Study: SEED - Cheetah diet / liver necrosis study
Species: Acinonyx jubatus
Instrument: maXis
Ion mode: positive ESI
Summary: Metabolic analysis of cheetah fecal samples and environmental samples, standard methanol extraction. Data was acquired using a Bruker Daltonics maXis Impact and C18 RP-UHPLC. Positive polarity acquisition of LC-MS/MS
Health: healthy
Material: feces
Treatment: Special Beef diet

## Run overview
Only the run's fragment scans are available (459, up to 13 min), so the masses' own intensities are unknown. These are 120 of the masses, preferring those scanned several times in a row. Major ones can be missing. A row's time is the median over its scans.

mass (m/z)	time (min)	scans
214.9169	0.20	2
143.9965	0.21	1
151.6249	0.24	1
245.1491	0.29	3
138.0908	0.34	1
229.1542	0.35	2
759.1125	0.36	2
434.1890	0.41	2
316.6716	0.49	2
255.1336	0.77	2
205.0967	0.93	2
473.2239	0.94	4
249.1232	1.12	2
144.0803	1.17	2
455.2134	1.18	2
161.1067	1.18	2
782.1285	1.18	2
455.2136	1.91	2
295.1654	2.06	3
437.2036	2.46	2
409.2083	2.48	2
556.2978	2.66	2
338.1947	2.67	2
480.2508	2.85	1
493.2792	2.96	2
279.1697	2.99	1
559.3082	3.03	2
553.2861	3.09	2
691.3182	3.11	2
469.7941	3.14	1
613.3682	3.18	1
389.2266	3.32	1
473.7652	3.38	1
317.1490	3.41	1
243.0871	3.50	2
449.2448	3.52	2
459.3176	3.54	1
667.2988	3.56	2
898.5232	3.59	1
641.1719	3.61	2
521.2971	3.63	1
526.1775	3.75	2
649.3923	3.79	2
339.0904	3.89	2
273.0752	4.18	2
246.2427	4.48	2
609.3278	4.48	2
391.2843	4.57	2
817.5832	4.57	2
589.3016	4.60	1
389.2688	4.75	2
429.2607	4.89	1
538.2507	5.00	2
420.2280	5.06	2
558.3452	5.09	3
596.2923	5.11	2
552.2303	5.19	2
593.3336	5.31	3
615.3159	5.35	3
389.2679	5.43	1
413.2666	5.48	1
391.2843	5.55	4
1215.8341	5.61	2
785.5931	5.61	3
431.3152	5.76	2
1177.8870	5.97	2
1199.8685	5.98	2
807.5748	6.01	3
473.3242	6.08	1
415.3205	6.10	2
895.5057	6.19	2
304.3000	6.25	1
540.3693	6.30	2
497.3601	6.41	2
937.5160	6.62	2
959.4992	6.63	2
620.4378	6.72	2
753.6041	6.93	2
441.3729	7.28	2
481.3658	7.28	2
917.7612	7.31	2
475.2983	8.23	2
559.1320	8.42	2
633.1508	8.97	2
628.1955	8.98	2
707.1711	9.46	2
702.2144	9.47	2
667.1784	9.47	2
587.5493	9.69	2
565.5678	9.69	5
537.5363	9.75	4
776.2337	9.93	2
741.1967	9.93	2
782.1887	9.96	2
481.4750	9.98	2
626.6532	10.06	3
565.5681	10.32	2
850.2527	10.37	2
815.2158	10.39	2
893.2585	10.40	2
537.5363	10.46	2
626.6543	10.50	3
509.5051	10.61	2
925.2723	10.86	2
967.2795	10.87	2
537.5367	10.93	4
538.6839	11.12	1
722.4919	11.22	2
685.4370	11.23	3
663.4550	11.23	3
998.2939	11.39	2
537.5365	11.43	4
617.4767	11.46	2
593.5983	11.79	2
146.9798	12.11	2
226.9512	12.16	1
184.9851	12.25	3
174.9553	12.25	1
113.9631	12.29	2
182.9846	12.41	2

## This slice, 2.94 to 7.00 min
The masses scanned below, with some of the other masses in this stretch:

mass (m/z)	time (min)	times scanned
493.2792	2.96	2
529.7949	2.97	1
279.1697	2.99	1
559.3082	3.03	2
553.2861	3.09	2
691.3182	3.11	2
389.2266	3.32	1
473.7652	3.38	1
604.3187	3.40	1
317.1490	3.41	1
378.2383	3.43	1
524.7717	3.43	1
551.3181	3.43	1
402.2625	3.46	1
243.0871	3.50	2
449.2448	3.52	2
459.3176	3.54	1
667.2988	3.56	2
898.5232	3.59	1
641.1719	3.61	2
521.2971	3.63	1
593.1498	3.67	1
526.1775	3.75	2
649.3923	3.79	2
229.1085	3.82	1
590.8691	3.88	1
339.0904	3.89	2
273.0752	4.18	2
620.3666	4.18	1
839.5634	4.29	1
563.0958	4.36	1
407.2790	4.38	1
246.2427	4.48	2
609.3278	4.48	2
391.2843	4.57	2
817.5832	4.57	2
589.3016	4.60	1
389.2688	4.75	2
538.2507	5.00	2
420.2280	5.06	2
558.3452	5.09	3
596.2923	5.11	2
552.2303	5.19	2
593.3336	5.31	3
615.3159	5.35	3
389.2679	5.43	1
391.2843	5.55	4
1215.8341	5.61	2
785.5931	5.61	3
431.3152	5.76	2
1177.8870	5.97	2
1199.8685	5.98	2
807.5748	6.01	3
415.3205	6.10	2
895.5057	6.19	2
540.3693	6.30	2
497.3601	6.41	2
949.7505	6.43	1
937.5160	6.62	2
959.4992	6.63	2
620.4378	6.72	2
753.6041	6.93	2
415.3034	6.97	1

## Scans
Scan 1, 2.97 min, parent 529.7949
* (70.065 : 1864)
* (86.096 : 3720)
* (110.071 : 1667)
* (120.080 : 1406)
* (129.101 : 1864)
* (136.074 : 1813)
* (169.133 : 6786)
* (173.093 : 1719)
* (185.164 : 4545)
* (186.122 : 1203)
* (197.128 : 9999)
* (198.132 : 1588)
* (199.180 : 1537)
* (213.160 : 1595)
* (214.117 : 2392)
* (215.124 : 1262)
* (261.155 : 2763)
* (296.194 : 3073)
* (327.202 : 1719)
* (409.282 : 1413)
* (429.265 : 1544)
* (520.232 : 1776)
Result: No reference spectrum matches. No formula scored well. Small ions: 169.133 C9H17N2O+, 120.080 C8H10N+, 86.096 C5H12N+, 70.065 C4H8N+. Possible markers: 86.096 (leucine or isoleucine immonium), 70.065 (proline immonium).

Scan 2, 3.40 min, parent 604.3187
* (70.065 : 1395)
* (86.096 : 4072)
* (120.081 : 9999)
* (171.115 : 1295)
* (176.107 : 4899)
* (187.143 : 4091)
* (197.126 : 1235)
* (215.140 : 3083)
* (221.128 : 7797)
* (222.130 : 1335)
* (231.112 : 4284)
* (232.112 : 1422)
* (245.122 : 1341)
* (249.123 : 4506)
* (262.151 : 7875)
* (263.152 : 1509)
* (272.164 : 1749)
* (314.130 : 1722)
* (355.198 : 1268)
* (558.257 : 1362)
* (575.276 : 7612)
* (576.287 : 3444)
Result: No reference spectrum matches. No formula scored well. Precursor loses C2H4 to 576.287. Small ions: 120.081 C8H10N+, 86.096 C5H12N+, 70.065 C4H8N+. Possible markers: 120.081 (phenylalanine immonium), 86.096 (leucine or isoleucine immonium).

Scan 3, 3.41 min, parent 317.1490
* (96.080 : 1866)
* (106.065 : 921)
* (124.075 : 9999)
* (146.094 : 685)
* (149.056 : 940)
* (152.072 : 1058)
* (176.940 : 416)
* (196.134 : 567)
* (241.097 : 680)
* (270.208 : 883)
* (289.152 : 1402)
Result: C17H21N2O4+; most likely C17H20N2O4 as [M+H]+. No structure assigned. Estimated probability 0.90. Likely class: Carboxylic acids and derivatives.
Annotated peaks:
- 241.097 C14H13N2O2+
- 149.056 C4H9N2O4+
- 124.075 C7H10NO+
- 106.065 C7H8N+
- 96.080 C6H10N+

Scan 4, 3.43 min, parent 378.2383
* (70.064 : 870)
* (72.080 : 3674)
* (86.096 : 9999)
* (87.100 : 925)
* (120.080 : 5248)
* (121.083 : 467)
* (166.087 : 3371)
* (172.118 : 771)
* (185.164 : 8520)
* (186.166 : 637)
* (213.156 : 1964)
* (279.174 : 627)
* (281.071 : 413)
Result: C20H32N3O4+; most likely C20H31N3O4 as [M+H]+. No structure assigned. Estimated probability 1.00. Likely class: Polypeptides.
Structure candidates for C20H31N3O4 [M+H]+, most likely first:
- Val-Leu-Phe, CC(C)CC(NC(=O)C(N)C(C)C)C(=O)NC(Cc1ccccc1)C(=O)O (0.19)
- Val-Ile-Phe, CCC(C)C(NC(=O)C(N)C(C)C)C(=O)NC(Cc1ccccc1)C(=O)O (0.08)
- none of these (0.73)
Annotated peaks:
- 185.164 C10H21N2O+
- 166.087 C9H12NO2+
- 120.080 C8H10N+
- 86.096 C5H12N+
- 72.080 C4H10N+

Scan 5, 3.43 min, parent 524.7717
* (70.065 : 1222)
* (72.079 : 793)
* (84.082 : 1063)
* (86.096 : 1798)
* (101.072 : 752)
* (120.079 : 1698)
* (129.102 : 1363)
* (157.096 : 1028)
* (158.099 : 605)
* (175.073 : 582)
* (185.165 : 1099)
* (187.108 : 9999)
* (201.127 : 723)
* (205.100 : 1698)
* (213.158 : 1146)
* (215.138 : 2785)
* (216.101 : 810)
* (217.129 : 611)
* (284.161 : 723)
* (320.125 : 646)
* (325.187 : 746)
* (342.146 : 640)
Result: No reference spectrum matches. No formula scored well. Small ions: 129.102 C6H13N2O+, 86.096 C5H12N+, 70.065 C4H8N+. Possible markers: 86.096 (leucine or isoleucine immonium).

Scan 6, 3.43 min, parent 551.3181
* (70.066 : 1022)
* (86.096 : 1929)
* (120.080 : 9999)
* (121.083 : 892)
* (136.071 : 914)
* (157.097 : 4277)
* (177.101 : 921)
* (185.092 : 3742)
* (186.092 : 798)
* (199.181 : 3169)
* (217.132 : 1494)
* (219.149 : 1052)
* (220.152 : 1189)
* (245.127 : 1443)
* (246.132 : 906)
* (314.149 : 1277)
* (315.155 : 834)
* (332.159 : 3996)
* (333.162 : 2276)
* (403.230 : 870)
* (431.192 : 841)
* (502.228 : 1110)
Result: Ion formula probably C26H43N6O7+. Estimated probability 0.54.
Annotated peaks:
- 333.162 C12H23N5O6+•
- 332.159 C17H22N3O4+
- 314.149 C17H20N3O3+
- 246.132 C11H20NO5+
- 245.127 C14H17N2O2+
- 219.149 C13H19N2O+
- 217.132 C13H17N2O+
- 199.181 C11H23N2O+
- 177.101 C10H13N2O+
- 157.097 C7H13N2O2+
- 136.071 C3H10N3O3+
- 120.080 C8H10N+
- 86.096 C5H12N+
- 70.066 C4H8N+

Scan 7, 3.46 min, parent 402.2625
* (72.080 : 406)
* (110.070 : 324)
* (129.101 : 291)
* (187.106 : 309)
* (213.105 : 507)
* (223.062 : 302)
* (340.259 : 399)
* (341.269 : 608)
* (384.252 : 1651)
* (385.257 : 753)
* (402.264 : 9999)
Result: Ion formula probably C24H36NO4+. This scan alone may not settle the call.

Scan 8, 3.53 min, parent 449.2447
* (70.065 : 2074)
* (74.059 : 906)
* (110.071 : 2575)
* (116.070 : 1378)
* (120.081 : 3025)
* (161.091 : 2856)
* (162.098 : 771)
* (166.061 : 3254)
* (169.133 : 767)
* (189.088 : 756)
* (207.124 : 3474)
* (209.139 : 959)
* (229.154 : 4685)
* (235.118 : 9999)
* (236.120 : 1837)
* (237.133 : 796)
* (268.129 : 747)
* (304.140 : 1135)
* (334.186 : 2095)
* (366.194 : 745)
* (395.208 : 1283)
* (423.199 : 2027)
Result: Likely magnesium adduct ion: MgC17H37N4O8+. Estimated probability 0.81.

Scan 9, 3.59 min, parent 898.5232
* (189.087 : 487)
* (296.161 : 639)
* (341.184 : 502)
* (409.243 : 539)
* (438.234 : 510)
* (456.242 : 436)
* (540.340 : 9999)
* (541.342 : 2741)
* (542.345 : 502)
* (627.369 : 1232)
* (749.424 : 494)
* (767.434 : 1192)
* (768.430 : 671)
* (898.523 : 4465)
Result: Ion formula probably C41H72N9O13+. Estimated probability 0.57.
Annotated peaks:
- 898.523 precursor
- 768.430 C39H58N7O9+
- 296.161 C15H18N7+

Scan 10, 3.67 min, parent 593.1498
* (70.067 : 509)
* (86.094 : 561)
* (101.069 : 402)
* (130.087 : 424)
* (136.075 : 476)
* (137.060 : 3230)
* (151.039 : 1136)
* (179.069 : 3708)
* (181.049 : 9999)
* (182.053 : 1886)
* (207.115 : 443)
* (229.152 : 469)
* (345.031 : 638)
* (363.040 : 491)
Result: Ion formula probably C27H29O15+. This ion alone may not settle the call. Estimated probability 0.68.
Annotated peaks:
- 363.040 C9H15O15+
- 181.049 C9H9O4+
- 179.069 C10H11O3+
- 151.039 C8H7O3+
- 137.060 C8H9O2+

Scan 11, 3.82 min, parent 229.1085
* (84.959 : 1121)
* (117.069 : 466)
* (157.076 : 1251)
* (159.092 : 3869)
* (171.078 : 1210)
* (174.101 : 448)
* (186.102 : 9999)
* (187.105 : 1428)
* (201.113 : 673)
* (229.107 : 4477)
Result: Ion formula probably C12H13N4O+. This spectrum alone may not be enough to confirm it. Estimated probability 0.82.
Annotated peaks:
- 229.107 precursor
- 201.113 C11H13N4+
- 186.102 C11H12N3+
- 171.078 C10H9N3+•
- 157.076 C10H9N2+
- 117.069 C9H9+

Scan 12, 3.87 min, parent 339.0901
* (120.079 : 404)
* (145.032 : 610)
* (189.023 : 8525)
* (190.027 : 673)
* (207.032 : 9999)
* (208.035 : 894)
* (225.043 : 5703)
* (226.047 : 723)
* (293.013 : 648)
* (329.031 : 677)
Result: Reads as siloxane background ion. Estimated probability 0.95.

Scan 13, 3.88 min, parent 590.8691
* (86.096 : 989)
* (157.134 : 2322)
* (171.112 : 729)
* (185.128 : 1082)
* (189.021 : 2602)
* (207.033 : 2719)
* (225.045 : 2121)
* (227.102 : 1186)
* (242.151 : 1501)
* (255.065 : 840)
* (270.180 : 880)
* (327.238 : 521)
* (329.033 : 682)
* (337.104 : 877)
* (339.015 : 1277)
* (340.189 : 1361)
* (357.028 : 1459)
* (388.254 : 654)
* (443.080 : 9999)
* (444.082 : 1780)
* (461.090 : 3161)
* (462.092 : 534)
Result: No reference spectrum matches. No formula scored well. Small ions: 157.134 C8H17N2O+, 86.096 C5H12N+.

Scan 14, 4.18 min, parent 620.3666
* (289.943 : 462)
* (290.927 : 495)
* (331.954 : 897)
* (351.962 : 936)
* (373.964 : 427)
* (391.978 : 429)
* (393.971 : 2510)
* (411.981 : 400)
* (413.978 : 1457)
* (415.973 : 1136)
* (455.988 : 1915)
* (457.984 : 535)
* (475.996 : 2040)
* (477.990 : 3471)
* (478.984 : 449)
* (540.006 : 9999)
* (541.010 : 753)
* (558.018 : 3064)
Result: Composition C31H50N5O8+; not identified further. This scan alone may not settle the call. Much of the strong signal is not assigned to this ion.

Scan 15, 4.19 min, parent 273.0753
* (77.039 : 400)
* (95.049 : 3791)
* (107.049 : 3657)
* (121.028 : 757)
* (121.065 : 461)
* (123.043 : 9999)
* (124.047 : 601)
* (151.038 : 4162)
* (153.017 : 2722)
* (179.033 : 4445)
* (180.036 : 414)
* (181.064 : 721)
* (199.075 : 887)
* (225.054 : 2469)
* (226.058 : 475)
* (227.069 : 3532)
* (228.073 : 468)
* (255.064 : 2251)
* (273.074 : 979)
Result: Tentatively BIDD:ER0071, O=C1c2c(O)cc(O)cc2OCC1c1ccc(O)cc1 (C15H12O5, [M+H]+). Estimated probability 0.52. Likely class: Isoflavonoids.
Structure candidates for C15H12O5 [M+H]+, most likely first:
- BIDD:ER0071, O=C1c2c(O)cc(O)cc2OCC1c1ccc(O)cc1 (0.52)
- 6-Hydroxydihydrodaidzein, O=C1c2cc(O)c(O)cc2OCC1c1ccc(O)cc1 (0.18)
- 8-Hydroxydihydrodaidzein, O=C1c2ccc(O)c(O)c2OCC1c1ccc(O)cc1 (0.05)
- 7,8-dihydroxy-3-(4-hydroxyphenyl)-3,4-dihydrochromen-2-one, O=C1Oc2c(ccc(O)c2O)CC1c1ccc(O)cc1 (0.04)
- none of these (0.21)
Annotated peaks:
- 273.074 precursor
- 255.064 C15H11O4+
- 227.069 C14H11O3+
- 225.054 C14H9O3+
- 199.075 C13H11O2+
- 181.064 C13H9O+
- 179.033 C9H7O4+
- 153.017 C7H5O4+
- 151.038 C8H7O3+
- 123.043 C7H7O2+
- 121.065 C8H9O+
- 121.028 C7H5O2+
- 107.049 C7H7O+
- 95.049 C6H7O+
- 77.039 C6H5+

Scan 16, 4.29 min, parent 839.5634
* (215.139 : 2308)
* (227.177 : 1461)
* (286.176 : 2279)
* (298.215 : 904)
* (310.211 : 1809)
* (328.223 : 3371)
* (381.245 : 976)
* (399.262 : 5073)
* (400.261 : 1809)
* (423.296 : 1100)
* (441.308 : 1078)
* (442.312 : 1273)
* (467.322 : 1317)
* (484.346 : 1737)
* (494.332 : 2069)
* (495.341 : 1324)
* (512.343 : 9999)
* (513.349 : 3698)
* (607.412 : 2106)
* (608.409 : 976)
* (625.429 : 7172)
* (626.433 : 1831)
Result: Ion formula probably C48H80NaO10+. This scan alone may not settle the call. Estimated probability 0.70.
Structure candidates for C24H40O5 [2M+Na]+, most likely first:
- cholic acid, CC(CCC(=O)O)C1CCC2C3C(O)CC4CC(O)CCC4(C)C3CC(O)C12C (0.13)
- 3a,4b,12a-Trihydroxy-5b-cholanoic acid, CC(CCC(=O)O)C1CCC2C3CCC4C(O)C(O)CCC4(C)C3CC(O)C12C (0.03)
- none of these (0.84)
Annotated peaks:
- 512.343 C30H49NaO5+•
- 495.341 C30H48NaO4+
- 467.322 C23H47O9+
- 400.261 C25H36O4+•
- 381.245 C18H37O8+

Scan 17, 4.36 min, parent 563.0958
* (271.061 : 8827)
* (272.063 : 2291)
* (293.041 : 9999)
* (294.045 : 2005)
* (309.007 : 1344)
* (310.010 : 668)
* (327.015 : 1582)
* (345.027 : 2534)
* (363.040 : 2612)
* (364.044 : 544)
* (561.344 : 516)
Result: Composition C30H20NaO10+; not identified further.

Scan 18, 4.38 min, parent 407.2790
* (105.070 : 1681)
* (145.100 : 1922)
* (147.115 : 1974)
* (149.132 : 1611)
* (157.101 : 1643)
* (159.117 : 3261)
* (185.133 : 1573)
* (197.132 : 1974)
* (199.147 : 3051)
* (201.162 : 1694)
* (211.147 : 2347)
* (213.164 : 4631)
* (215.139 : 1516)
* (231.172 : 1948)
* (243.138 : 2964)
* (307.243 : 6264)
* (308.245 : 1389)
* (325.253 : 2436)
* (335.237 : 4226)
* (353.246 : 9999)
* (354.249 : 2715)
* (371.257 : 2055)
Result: Likely 3-alpha-7-beta-12-keto, CC(CCC(=O)O)C1CCC2C3C(O)CC4CC(O)CCC4(C)C3CC(=O)C12C (C24H38O5, [M+H]+). Estimated probability 0.77. Likely class: Steroids and steroid derivatives.
Structure candidates for C24H38O5 [M+H]+, most likely first:
- 3-alpha-7-beta-12-keto, CC(CCC(=O)O)C1CCC2C3C(O)CC4CC(O)CCC4(C)C3CC(=O)C12C (0.77)
- CC(CCC(=O)O)C1CC(=O)C2C3CCC4CC(O)CCC4(C)C3CC(O)C12C (0.03)
- none of these (0.20)
Annotated peaks:
- 371.257 C24H35O3+
- 353.246 C24H33O2+
- 335.237 C24H31O+
- 325.253 C23H33O+
- 211.147 C16H19+
- 199.147 C15H19+
- 197.132 C15H17+
- 159.117 C12H15+
- 157.101 C12H13+
- 149.132 C11H17+
- 145.100 C11H13+
- 105.070 C8H9+

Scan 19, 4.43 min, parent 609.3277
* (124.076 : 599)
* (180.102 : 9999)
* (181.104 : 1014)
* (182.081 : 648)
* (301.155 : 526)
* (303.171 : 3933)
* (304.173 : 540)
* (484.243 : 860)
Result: C33H45N4O7+; most likely C33H44N4O7 as [M+H]+. No structure assigned. Estimated probability 0.85. Likely class: Tetrapyrroles and derivatives.
Annotated peaks:
- 484.243 C26H34N3O6+
- 303.171 C20H21N3+•
- 301.155 C17H21N2O3+
- 182.081 C9H12NO3+
- 180.102 C10H14NO2+
- 124.076 C7H10NO+

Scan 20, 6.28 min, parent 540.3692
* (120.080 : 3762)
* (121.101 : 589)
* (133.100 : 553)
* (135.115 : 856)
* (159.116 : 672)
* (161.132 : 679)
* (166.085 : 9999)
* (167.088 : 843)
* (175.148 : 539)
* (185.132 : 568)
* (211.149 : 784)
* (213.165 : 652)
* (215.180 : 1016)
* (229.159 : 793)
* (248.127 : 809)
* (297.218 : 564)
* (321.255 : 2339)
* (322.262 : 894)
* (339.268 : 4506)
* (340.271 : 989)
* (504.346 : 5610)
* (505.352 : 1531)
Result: Likely Phe-DCA, CC(CCC(=O)NC(Cc1ccccc1)C(=O)O)C1CCC2C3CCC4CC(O)CCC4(C)C3CC(O)C12C (C33H49NO5, [M+H]+). Estimated probability 0.73.
Structure candidates for C33H49NO5 [M+H]+, most likely first:
- Phe-DCA, CC(CCC(=O)NC(Cc1ccccc1)C(=O)O)C1CCC2C3CCC4CC(O)CCC4(C)C3CC(O)C12C (0.73)
- Phenylalanine conjugated chenodeoxycholic acid, CC(CCC(=O)NC(Cc1ccccc1)C(=O)O)C1CCC2C3C(O)CC4CC(O)CCC4(C)C3CCC12C (0.04)
- none of these (0.23)
Annotated peaks:
- 504.346 C33H46NO3+
- 339.268 C24H35O+
- 321.255 C24H33+
- 248.127 C14H18NO3+ (piece *C(C)CCC(=O)NC(Cc1ccccc1)C(=O)O)
- 229.159 C16H21O+
- 185.132 C14H17+
- 175.148 C13H19+
- 166.085 C9H12NO2+ (piece *NC(Cc1ccccc1)C(=O)O)
- 161.132 C12H17+
- 159.116 C12H15+
- 133.100 C10H13+
- 121.101 C9H13+
- 120.080 C8H10N+ phenylalanine immonium

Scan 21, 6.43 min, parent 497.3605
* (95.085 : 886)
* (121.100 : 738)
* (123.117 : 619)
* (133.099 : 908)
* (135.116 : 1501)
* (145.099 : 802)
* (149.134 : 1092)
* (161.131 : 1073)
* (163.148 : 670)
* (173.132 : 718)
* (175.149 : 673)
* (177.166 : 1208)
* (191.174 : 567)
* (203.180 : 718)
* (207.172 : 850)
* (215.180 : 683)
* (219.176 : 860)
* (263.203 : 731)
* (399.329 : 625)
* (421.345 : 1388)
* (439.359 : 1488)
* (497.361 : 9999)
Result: Ion formula probably C32H49O4+. This scan alone may not settle the call.

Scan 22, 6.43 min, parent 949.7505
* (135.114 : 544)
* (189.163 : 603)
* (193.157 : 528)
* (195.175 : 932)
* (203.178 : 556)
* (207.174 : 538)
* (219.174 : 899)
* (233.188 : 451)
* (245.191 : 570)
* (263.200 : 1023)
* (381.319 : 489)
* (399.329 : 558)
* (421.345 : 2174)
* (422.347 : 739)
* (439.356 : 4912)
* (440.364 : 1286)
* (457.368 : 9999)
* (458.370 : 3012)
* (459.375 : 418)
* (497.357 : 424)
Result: Ion formula probably C60H101O8+. Estimated probability 0.75.
Annotated peaks:
- 457.368 C30H49O3+
- 440.364 C30H48O2+•
- 439.356 C30H47O2+
- 421.345 C30H45O+
- 263.200 C17H27O2+
- 219.174 C15H23O+
- 207.174 C14H23O+
- 203.178 C15H23+
- 193.157 C13H21O+
- 189.163 C14H21+

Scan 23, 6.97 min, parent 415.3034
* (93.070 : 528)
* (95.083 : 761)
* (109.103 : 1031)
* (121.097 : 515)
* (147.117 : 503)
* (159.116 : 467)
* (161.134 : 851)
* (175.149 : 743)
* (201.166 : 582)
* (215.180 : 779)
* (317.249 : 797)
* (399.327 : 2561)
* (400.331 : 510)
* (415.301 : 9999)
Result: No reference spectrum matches. No formula scored well. Small ions: 159.116 C12H15+, 147.117 C11H15+, 121.097 C4H13N2O2+, 93.070 C7H9+.

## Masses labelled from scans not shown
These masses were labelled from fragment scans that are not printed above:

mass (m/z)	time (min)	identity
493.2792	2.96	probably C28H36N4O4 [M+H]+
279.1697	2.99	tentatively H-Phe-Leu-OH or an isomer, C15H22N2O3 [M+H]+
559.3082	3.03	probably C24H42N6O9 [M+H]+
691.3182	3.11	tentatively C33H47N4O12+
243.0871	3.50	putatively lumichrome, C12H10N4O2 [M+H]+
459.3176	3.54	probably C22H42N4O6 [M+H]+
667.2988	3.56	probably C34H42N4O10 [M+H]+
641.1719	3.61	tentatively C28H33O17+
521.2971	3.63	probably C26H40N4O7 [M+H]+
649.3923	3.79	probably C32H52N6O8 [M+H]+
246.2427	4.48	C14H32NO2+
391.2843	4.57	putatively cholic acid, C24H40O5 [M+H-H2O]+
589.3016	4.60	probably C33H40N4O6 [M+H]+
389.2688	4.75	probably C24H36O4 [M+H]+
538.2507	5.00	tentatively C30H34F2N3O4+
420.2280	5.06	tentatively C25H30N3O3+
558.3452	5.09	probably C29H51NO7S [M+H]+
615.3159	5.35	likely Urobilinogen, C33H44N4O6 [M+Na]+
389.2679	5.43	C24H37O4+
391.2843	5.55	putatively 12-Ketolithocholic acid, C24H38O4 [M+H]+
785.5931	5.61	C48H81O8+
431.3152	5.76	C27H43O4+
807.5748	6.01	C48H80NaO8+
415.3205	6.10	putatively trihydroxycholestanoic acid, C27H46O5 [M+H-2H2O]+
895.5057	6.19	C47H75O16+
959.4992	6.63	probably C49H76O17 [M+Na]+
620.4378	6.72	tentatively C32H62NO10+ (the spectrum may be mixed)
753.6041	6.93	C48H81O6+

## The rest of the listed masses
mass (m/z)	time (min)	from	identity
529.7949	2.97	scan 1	no label
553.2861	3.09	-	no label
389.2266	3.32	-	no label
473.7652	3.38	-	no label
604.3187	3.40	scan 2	no label
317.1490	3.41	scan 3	probably C17H20N2O4 [M+H]+
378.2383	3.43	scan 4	probably C20H31N3O4 [M+H]+
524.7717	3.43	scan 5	no label
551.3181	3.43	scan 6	tentatively C26H43N6O7+
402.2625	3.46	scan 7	tentatively C24H36NO4+
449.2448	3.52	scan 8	probably a magnesium adduct ion
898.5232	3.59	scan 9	tentatively C41H72N9O13+
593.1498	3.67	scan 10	tentatively C27H29O15+
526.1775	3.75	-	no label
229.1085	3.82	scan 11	tentatively C12H13N4O+
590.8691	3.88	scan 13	no label
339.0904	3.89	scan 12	probably a siloxane background ion
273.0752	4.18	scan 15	tentatively BIDD:ER0071, C15H12O5 [M+H]+
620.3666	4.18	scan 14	probably C31H50N5O8+ (the spectrum may be mixed)
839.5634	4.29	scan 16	tentatively C48H80NaO10+
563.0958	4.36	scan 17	probably C30H20NaO10+
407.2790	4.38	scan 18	likely 3-alpha-7-beta-12-keto, C24H38O5 [M+H]+
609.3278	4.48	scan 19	probably C33H44N4O7 [M+H]+
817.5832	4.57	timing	probably [2M+H]+ of the molecule that gives 391.2843 (putatively cholic acid)
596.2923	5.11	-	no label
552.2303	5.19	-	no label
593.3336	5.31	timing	probably [M+H]+ of the molecule that gives 615.3159 (likely Urobilinogen)
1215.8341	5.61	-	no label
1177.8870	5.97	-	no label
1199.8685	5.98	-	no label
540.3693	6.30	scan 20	likely Phe-DCA, C33H49NO5 [M+H]+
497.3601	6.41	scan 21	tentatively C32H49O4+
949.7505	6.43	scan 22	tentatively C60H101O8+
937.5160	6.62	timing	probably [M+H]+ of the molecule that gives 959.4992 (C49H76O17)
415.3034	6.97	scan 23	no label

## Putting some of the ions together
- At 4.57 min, 2 masses probably come from one molecule, putatively cholic acid (C24H40O5): 391.2843 [M+H-H2O]+ and 817.5832 [2M+H]+.
- At 5.35 min, 2 masses probably come from one molecule, likely Urobilinogen (C33H44N4O6): 615.3159 [M+Na]+ and 593.3336 [M+H]+.
- At 6.63 min, 2 masses probably come from one molecule, C49H76O17: 959.4992 [M+Na]+ and 937.5160 [M+H]+.